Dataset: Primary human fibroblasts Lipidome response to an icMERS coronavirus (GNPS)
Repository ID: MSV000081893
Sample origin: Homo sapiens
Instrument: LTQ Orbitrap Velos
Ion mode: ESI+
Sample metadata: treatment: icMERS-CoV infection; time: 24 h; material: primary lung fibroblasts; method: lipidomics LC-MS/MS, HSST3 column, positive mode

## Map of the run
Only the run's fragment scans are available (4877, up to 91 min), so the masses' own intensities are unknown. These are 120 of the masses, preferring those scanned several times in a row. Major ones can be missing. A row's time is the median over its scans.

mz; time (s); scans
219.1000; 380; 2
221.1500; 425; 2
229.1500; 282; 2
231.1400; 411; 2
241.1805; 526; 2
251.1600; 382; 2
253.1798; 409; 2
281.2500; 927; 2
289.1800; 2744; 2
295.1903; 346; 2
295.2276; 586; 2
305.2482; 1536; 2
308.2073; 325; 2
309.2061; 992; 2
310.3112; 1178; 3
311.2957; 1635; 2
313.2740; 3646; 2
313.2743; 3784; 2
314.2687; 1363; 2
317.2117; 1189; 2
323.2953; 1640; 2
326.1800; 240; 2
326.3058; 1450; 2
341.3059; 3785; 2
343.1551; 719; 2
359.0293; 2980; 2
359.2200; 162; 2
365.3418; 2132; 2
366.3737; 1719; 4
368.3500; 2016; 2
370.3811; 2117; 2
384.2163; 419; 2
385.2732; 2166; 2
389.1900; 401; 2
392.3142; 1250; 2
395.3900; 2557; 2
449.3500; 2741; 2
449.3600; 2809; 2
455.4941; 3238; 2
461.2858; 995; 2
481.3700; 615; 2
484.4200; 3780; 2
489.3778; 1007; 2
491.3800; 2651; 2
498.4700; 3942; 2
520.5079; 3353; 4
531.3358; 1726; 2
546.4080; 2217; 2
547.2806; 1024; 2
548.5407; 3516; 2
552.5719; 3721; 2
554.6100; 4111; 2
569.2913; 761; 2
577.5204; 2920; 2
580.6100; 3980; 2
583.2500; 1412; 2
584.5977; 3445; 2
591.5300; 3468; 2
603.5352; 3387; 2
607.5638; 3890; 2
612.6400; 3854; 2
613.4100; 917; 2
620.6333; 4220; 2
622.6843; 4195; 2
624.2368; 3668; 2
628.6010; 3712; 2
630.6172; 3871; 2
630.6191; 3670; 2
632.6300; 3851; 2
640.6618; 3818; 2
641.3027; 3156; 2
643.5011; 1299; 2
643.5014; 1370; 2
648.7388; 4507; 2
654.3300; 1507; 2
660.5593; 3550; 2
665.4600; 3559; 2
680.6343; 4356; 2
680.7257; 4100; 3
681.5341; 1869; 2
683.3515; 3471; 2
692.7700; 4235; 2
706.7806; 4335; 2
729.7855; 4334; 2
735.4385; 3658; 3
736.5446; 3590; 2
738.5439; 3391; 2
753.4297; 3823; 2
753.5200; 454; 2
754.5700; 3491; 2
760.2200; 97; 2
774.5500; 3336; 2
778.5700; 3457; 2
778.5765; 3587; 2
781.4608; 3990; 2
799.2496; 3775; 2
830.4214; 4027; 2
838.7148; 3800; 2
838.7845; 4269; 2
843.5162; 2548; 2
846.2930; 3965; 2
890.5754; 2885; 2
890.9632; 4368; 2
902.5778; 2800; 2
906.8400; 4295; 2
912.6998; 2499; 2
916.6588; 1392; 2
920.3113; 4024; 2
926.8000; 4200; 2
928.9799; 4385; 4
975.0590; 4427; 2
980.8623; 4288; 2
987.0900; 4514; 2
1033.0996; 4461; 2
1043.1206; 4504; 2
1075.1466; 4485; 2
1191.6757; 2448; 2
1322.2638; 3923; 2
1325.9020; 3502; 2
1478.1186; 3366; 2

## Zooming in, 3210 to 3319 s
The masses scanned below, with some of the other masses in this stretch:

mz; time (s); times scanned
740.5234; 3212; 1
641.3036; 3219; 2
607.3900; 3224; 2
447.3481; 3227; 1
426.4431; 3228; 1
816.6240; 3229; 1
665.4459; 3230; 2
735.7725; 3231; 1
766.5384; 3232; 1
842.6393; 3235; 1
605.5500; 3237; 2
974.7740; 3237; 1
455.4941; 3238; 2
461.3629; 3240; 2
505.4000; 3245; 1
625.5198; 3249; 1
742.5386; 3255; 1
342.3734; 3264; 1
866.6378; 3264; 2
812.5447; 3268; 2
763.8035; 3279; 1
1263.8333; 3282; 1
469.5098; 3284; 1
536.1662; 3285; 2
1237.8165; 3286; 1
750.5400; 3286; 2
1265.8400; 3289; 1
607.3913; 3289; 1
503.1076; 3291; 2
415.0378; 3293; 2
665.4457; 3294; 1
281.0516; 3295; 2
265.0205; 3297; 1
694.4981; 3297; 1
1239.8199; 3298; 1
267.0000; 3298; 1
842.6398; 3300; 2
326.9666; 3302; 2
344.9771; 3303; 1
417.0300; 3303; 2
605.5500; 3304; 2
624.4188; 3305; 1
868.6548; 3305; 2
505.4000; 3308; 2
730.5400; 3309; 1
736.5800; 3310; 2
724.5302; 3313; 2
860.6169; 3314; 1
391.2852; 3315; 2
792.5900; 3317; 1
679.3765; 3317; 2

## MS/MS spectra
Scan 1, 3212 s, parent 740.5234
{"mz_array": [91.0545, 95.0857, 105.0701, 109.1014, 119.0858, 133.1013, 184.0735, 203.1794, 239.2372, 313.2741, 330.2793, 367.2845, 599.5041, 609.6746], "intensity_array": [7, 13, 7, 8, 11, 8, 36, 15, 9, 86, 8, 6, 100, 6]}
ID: The ion is C41H75NO8P+.
Peak formulas, by exact mass: 599.5041 = C39H67O4+; 367.2845 = C22H39O4+; 330.2793 = C22H36NO+; 313.2741 = C19H37O3+; 239.2372 = C16H31O+; 203.1794 = C15H23+; 184.0735 = C5H15NO4P+; 133.1013 = C10H13+; 119.0858 = C9H11+; 109.1014 = C8H13+; 105.0701 = C8H9+; 95.0857 = C7H11+; 91.0545 = C7H7+

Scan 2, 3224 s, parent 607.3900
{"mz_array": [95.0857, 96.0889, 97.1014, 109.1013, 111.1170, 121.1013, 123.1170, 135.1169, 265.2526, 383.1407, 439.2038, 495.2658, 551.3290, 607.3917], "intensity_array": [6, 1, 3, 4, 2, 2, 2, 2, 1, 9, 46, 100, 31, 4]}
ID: Likely formula C38H55O4P ([M+H]+, ion C38H56O4P+).
Chance of each structure for C38H55O4P [M+H]+: CC(C)(C)c1ccc(OP(=O)(Oc2ccc(C(C)(C)C)cc2C(C)(C)C)Oc2ccc(C(C)(C)C)cc2C(C)(C)C)cc1 (in silico), p=0.16; (2-tert-butylphenyl) bis(2,4-ditert-butylphenyl) phosphate, CC(C)(C)c1ccc(OP(=O)(Oc2ccccc2C(C)(C)C)Oc2ccc(C(C)(C)C)cc2C(C)(C)C)c(C(C)(C)C)c1, p=0.04; other, p=0.80
Peak formulas, by exact mass: 607.3917 = C38H56O4P+ precursor; 551.3290 = C34H48O4P+ loss of C4H8; 495.2658 = C30H40O4P+; 439.2038 = C26H32O4P+; 383.1407 = C22H24O4P+; 109.1013 = C8H13+; 95.0857 = C7H11+

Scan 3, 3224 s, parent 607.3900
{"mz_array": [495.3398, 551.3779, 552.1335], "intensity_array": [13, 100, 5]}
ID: Ion formula probably C38H56O4P+. This scan alone may not settle the call. Much of the strong signal is not assigned to this ion.

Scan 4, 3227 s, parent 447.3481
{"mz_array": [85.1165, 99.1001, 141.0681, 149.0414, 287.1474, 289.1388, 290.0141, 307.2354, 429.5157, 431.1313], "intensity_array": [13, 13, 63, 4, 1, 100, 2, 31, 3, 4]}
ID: Ion formula probably C28H47O4+. Much of the strong signal is not assigned to this ion.

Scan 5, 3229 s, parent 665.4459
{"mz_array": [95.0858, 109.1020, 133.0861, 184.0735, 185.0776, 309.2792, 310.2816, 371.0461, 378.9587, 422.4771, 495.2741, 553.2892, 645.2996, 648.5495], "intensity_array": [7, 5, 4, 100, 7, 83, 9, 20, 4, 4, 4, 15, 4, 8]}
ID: By mass alone: 109.1020 C8H13+, 95.0858 C7H11+.

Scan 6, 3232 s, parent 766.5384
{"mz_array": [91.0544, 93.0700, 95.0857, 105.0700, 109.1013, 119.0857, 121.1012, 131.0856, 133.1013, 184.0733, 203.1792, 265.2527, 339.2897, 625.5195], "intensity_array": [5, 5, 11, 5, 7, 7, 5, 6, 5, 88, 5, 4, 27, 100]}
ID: The ion is C43H77NO8P+.
Peak formulas, by exact mass: 625.5195 = C41H69O4+; 339.2897 = C21H39O3+; 265.2527 = C18H33O+; 203.1792 = C15H23+; 184.0733 = C5H15NO4P+; 133.1013 = C10H13+; 131.0856 = C10H11+; 121.1012 = C9H13+; 119.0857 = C9H11+; 109.1013 = C8H13+; 105.0700 = C8H9+; 95.0857 = C7H11+; 93.0700 = C7H9+; 91.0544 = C7H7+

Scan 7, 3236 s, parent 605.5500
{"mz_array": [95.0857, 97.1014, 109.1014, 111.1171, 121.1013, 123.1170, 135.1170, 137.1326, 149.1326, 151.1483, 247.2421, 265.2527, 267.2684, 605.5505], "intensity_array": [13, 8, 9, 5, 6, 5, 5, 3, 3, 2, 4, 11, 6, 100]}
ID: Likely formula C39H74O5 ([M+H-H2O]+, ion C39H73O4+).
Peak formulas, by exact mass: 605.5505 = C39H73O4+ precursor; 267.2684 = C18H35O+; 265.2527 = C18H33O+; 247.2421 = C18H31+; 151.1483 = C11H19+; 149.1326 = C11H17+; 137.1326 = C10H17+; 135.1170 = C10H15+; 123.1170 = C9H15+; 121.1013 = C9H13+; 111.1171 = C8H15+; 109.1014 = C8H13+; 97.1014 = C7H13+; 95.0857 = C7H11+

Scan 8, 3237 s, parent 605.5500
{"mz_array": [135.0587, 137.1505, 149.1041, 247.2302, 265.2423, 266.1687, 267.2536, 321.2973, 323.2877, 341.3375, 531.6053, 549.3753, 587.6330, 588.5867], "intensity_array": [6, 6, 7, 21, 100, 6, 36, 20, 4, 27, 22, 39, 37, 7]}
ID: Ion formula probably C39H73O4+. This scan alone may not settle the call.

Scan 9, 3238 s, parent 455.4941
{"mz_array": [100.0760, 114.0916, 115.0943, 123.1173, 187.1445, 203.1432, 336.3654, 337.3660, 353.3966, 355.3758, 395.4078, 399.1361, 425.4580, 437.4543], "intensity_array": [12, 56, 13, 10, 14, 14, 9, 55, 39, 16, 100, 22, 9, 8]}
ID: By mass alone: 123.1173 C9H15+.

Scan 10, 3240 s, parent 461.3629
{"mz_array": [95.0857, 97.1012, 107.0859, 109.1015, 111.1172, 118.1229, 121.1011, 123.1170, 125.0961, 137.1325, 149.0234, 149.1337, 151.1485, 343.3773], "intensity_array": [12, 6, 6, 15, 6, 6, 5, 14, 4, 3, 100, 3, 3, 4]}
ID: Likely formula C29H48O4 ([M+H]+, ion C29H49O4+). Likely class: Benzene and substituted derivatives.
Chance of each structure for C29H48O4 [M+H]+: 1-O-decyl 2-O-undecyl benzene-1,2-dicarboxylate, CCCCCCCCCCCOC(=O)c1ccccc1C(=O)OCCCCCCCCCC, p=0.19; 2-henicosoxycarbonylbenzoic acid, CCCCCCCCCCCCCCCCCCCCCOC(=O)c1ccccc1C(=O)O, p=0.07; 1-O-decyl 2-O-(9-methyldecyl) benzene-1,2-dicarboxylate, CCCCCCCCCCOC(=O)c1ccccc1C(=O)OCCCCCCCCC(C)C, p=0.03; other, p=0.71
Peak formulas, by exact mass: 149.0234 = C8H5O3+; 123.1170 = C9H15+; 121.1011 = C9H13+; 111.1172 = C8H15+; 109.1015 = C8H13+; 107.0859 = C8H11+; 97.1012 = C7H13+; 95.0857 = C7H11+

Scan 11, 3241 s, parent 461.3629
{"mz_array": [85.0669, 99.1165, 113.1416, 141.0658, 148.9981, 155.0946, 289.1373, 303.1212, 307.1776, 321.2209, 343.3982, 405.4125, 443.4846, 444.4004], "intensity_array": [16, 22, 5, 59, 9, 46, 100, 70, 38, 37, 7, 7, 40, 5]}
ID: The ion is C29H49O4+. This scan alone may not settle the call. Much of the strong signal is not assigned to this ion.

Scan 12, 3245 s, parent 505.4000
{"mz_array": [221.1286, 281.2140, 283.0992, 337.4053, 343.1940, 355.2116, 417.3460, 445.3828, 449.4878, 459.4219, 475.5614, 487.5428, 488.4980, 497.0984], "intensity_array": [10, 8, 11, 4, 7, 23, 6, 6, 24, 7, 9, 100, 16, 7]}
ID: Ion formula probably C30H53N2O4+. This scan alone may not settle the call. Much of the strong signal is not assigned to this ion.

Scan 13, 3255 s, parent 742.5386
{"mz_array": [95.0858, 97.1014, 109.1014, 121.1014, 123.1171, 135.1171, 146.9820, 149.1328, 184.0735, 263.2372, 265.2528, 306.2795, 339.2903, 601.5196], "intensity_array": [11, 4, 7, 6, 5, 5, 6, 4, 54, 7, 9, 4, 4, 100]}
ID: The ion is C41H77NO8P+.
Peak formulas, by exact mass: 601.5196 = C39H69O4+; 306.2795 = C20H36NO+; 265.2528 = C18H33O+; 263.2372 = C18H31O+; 184.0735 = C5H15NO4P+; 135.1171 = C10H15+; 123.1171 = C9H15+; 121.1014 = C9H13+; 109.1014 = C8H13+; 95.0858 = C7H11+

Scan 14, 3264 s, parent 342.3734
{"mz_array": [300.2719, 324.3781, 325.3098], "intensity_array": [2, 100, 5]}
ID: Ion formula probably C22H48NO+. Much of the strong signal is not assigned to this ion.

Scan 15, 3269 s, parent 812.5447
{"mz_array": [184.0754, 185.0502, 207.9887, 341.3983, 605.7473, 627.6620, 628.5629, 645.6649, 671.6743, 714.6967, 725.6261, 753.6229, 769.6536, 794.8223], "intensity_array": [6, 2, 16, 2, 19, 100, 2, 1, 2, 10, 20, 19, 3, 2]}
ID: Ion formula probably C44H79NO10P+. Much of the strong signal is not assigned to this ion.

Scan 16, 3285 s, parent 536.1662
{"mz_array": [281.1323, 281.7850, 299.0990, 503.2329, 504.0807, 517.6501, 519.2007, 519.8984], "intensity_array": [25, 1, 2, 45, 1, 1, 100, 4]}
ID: Reads as siloxane background ion. This scan alone may not settle the call.

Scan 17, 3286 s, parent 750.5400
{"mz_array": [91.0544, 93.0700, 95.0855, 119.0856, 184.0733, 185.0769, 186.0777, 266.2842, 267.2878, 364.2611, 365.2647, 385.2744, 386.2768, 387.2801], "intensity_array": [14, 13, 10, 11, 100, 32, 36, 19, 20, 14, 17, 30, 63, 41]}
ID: Formula only (level 4): ion C43H77NO7P+; adduct uncertain.
Peak formulas, by exact mass: 266.2842 = C18H36N+; 186.0777 = C8H12NO4+; 184.0733 = C5H15NO4P+; 119.0856 = C9H11+; 95.0855 = C7H11+; 93.0700 = C7H9+; 91.0544 = C7H7+

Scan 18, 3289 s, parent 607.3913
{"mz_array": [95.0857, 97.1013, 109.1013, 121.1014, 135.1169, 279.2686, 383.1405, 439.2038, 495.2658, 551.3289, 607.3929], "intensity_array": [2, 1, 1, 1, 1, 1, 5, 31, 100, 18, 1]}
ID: Likely formula C38H55O4P ([M+H]+, ion C38H56O4P+).
Chance of each structure for C38H55O4P [M+H]+: CC(C)(C)c1ccc(OP(=O)(Oc2ccc(C(C)(C)C)cc2C(C)(C)C)Oc2ccc(C(C)(C)C)cc2C(C)(C)C)cc1 (in silico), p=0.16; (2-tert-butylphenyl) bis(2,4-ditert-butylphenyl) phosphate, CC(C)(C)c1ccc(OP(=O)(Oc2ccccc2C(C)(C)C)Oc2ccc(C(C)(C)C)cc2C(C)(C)C)c(C(C)(C)C)c1, p=0.04; other, p=0.80
Peak formulas, by exact mass: 607.3929 = C38H56O4P+ precursor; 551.3289 = C34H48O4P+ loss of C4H8; 495.2658 = C30H40O4P+; 439.2038 = C26H32O4P+; 383.1405 = C22H24O4P+

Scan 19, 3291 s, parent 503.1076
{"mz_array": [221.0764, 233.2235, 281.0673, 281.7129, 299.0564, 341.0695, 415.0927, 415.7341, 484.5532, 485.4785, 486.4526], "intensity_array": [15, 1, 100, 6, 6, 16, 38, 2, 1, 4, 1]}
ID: Reads as siloxane background ion. This scan alone may not settle the call.

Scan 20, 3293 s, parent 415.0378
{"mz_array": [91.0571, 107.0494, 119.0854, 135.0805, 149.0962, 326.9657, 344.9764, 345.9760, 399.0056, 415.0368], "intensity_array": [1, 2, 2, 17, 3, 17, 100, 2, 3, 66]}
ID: Reads as inorganic or metal-containing ion. This scan alone may not settle the call.

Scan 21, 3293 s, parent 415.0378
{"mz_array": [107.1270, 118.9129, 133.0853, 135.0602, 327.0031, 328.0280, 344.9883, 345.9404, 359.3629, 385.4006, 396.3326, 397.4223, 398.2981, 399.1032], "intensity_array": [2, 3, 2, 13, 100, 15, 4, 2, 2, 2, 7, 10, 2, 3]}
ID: Reads as inorganic or metal-containing ion. This scan alone may not settle the call.

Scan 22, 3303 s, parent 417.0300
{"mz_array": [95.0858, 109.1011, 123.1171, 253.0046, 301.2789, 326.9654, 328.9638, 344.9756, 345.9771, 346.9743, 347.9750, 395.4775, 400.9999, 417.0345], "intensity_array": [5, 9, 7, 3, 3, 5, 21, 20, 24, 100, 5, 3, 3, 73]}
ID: Reads as inorganic or metal-containing ion.

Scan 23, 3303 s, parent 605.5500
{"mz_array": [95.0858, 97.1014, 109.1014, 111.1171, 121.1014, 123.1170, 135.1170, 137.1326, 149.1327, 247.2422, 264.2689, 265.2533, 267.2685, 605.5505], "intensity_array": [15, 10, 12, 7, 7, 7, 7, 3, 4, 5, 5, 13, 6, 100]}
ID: Likely formula C39H74O5 ([M+H-H2O]+, ion C39H73O4+).
Peak formulas, by exact mass: 605.5505 = C39H73O4+ precursor; 267.2685 = C18H35O+; 265.2533 = C18H33O+; 247.2422 = C18H31+; 149.1327 = C11H17+; 137.1326 = C10H17+; 135.1170 = C10H15+; 123.1170 = C9H15+; 121.1014 = C9H13+; 111.1171 = C8H15+; 109.1014 = C8H13+; 97.1014 = C7H13+; 95.0858 = C7H11+

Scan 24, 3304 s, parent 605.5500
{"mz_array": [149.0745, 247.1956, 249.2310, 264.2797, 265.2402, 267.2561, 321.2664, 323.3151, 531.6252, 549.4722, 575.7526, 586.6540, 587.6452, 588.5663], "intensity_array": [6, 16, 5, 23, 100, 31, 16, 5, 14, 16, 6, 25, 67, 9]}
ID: Ion formula probably C39H73O4+. This scan alone may not settle the call.

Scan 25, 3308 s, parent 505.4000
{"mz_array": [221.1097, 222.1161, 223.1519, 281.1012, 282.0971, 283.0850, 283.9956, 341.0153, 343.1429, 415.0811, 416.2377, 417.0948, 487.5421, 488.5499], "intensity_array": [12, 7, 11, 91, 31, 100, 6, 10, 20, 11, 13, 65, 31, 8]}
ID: Reads as siloxane background ion. This scan alone may not settle the call.

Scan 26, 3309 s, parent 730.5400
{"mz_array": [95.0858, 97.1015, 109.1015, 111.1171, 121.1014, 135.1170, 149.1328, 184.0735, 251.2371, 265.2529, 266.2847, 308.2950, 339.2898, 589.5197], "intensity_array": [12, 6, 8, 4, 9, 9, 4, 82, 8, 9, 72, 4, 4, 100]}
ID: The ion is C40H77NO8P+.
Peak formulas, by exact mass: 589.5197 = C38H69O4+; 266.2847 = C18H36N+; 265.2529 = C18H33O+; 251.2371 = C17H31O+; 184.0735 = C5H15NO4P+; 149.1328 = C11H17+; 135.1170 = C10H15+; 121.1014 = C9H13+; 111.1171 = C8H15+; 109.1015 = C8H13+; 97.1015 = C7H13+; 95.0858 = C7H11+

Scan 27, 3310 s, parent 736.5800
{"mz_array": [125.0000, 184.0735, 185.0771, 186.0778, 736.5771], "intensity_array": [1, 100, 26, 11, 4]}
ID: Tentatively the lipid PC O-32:0;O (C40H82NO8P, [M+H]+).
Peak formulas, by exact mass: 184.0735 = C5H15NO4P+

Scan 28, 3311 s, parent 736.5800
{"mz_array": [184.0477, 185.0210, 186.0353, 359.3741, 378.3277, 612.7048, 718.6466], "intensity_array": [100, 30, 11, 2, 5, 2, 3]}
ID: Ion formula probably C40H83NO8P+. This scan alone may not settle the call.

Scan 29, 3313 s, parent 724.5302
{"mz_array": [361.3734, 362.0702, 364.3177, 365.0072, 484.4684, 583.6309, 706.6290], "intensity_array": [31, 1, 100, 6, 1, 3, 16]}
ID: The ion is C41H75NO7P+. This scan alone may not settle the call.

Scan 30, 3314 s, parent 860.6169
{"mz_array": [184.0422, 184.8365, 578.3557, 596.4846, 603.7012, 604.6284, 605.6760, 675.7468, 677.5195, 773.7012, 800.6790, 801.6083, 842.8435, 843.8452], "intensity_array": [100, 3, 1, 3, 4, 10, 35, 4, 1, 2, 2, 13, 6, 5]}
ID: Ion formula probably C50H87NO8P+.

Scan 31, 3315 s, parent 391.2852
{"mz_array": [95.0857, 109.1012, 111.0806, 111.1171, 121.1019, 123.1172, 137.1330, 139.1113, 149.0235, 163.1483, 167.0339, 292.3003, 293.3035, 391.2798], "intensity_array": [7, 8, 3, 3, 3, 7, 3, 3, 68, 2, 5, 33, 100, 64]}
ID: By mass alone: 123.1172 C9H15+, 109.1012 C8H13+, 95.0857 C7H11+.

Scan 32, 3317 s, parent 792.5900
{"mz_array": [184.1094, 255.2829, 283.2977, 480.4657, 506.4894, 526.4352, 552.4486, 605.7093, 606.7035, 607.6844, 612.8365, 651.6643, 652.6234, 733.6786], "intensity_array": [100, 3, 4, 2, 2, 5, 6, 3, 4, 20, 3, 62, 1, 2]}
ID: Tentatively the lipid PC 38:4 (C46H84NO8P, [M+H-H2O]+).
Peak formulas, by exact mass: 526.4352 = C31H61NO3P+; 283.2977 = C19H39O+; 184.1094 = C6H19NO3P+

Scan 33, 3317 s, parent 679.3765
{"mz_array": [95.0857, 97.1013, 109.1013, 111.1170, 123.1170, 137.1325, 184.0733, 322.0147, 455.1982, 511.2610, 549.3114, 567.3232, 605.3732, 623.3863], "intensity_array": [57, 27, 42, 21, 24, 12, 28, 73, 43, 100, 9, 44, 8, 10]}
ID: By mass alone: 137.1325 C10H17+, 123.1170 C9H15+, 111.1170 C8H15+, 109.1013 C8H13+, 97.1013 C7H13+, 95.0857 C7H11+.

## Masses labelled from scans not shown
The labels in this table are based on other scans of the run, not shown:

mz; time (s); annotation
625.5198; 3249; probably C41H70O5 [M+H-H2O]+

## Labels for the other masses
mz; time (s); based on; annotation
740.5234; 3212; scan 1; C41H75NO8P+
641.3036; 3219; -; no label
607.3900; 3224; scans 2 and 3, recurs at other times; probably C38H55O4P [M+H]+ (perhaps background, or a peak's tail)
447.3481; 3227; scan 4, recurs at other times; tentatively C28H47O4+ (the spectrum may be mixed) (perhaps background, or a peak's tail)
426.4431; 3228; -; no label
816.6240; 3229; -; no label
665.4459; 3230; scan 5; no label
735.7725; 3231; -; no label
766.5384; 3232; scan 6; C43H77NO8P+
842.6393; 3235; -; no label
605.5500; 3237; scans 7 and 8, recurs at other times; probably C39H74O5 [M+H-H2O]+ (perhaps background, or a peak's tail)
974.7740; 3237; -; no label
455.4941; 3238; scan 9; no label
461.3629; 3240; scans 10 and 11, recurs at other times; probably C29H48O4 [M+H]+ (perhaps background, or a peak's tail)
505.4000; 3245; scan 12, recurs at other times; tentatively C30H53N2O4+ (the spectrum may be mixed) (perhaps background, or a peak's tail)
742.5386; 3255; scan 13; C41H77NO8P+
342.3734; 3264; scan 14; tentatively C22H48NO+ (the spectrum may be mixed)
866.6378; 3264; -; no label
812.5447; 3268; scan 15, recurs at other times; tentatively C44H79NO10P+ (the spectrum may be mixed) (perhaps background, or a peak's tail)
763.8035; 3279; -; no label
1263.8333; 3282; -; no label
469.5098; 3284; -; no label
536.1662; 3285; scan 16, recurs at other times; probably a siloxane background ion (perhaps background, or a peak's tail)
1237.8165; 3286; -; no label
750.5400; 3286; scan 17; C43H77NO7P+
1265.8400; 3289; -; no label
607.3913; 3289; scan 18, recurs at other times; probably C38H55O4P [M+H]+ (perhaps background, or a peak's tail)
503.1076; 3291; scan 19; probably a siloxane background ion
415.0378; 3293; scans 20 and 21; probably an inorganic or metal-containing ion
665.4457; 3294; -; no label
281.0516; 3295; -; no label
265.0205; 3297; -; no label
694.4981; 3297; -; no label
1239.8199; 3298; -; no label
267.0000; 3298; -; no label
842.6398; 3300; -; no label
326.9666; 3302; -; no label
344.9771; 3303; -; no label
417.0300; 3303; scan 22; probably an inorganic or metal-containing ion
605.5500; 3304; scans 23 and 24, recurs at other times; probably C39H74O5 [M+H-H2O]+ (perhaps background, or a peak's tail)
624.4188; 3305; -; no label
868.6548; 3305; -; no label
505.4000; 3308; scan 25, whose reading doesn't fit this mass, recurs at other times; no label (perhaps background, or a peak's tail)
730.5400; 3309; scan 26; C40H77NO8P+
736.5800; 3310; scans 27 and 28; tentatively PC O-32:0;O, C40H82NO8P [M+H]+
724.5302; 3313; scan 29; probably C41H75NO7P+
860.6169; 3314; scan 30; tentatively C50H87NO8P+
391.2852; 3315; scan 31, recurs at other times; no label (perhaps background, or a peak's tail)
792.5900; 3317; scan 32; tentatively PC 38:4, C46H84NO8P [M+H-H2O]+
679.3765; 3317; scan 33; no label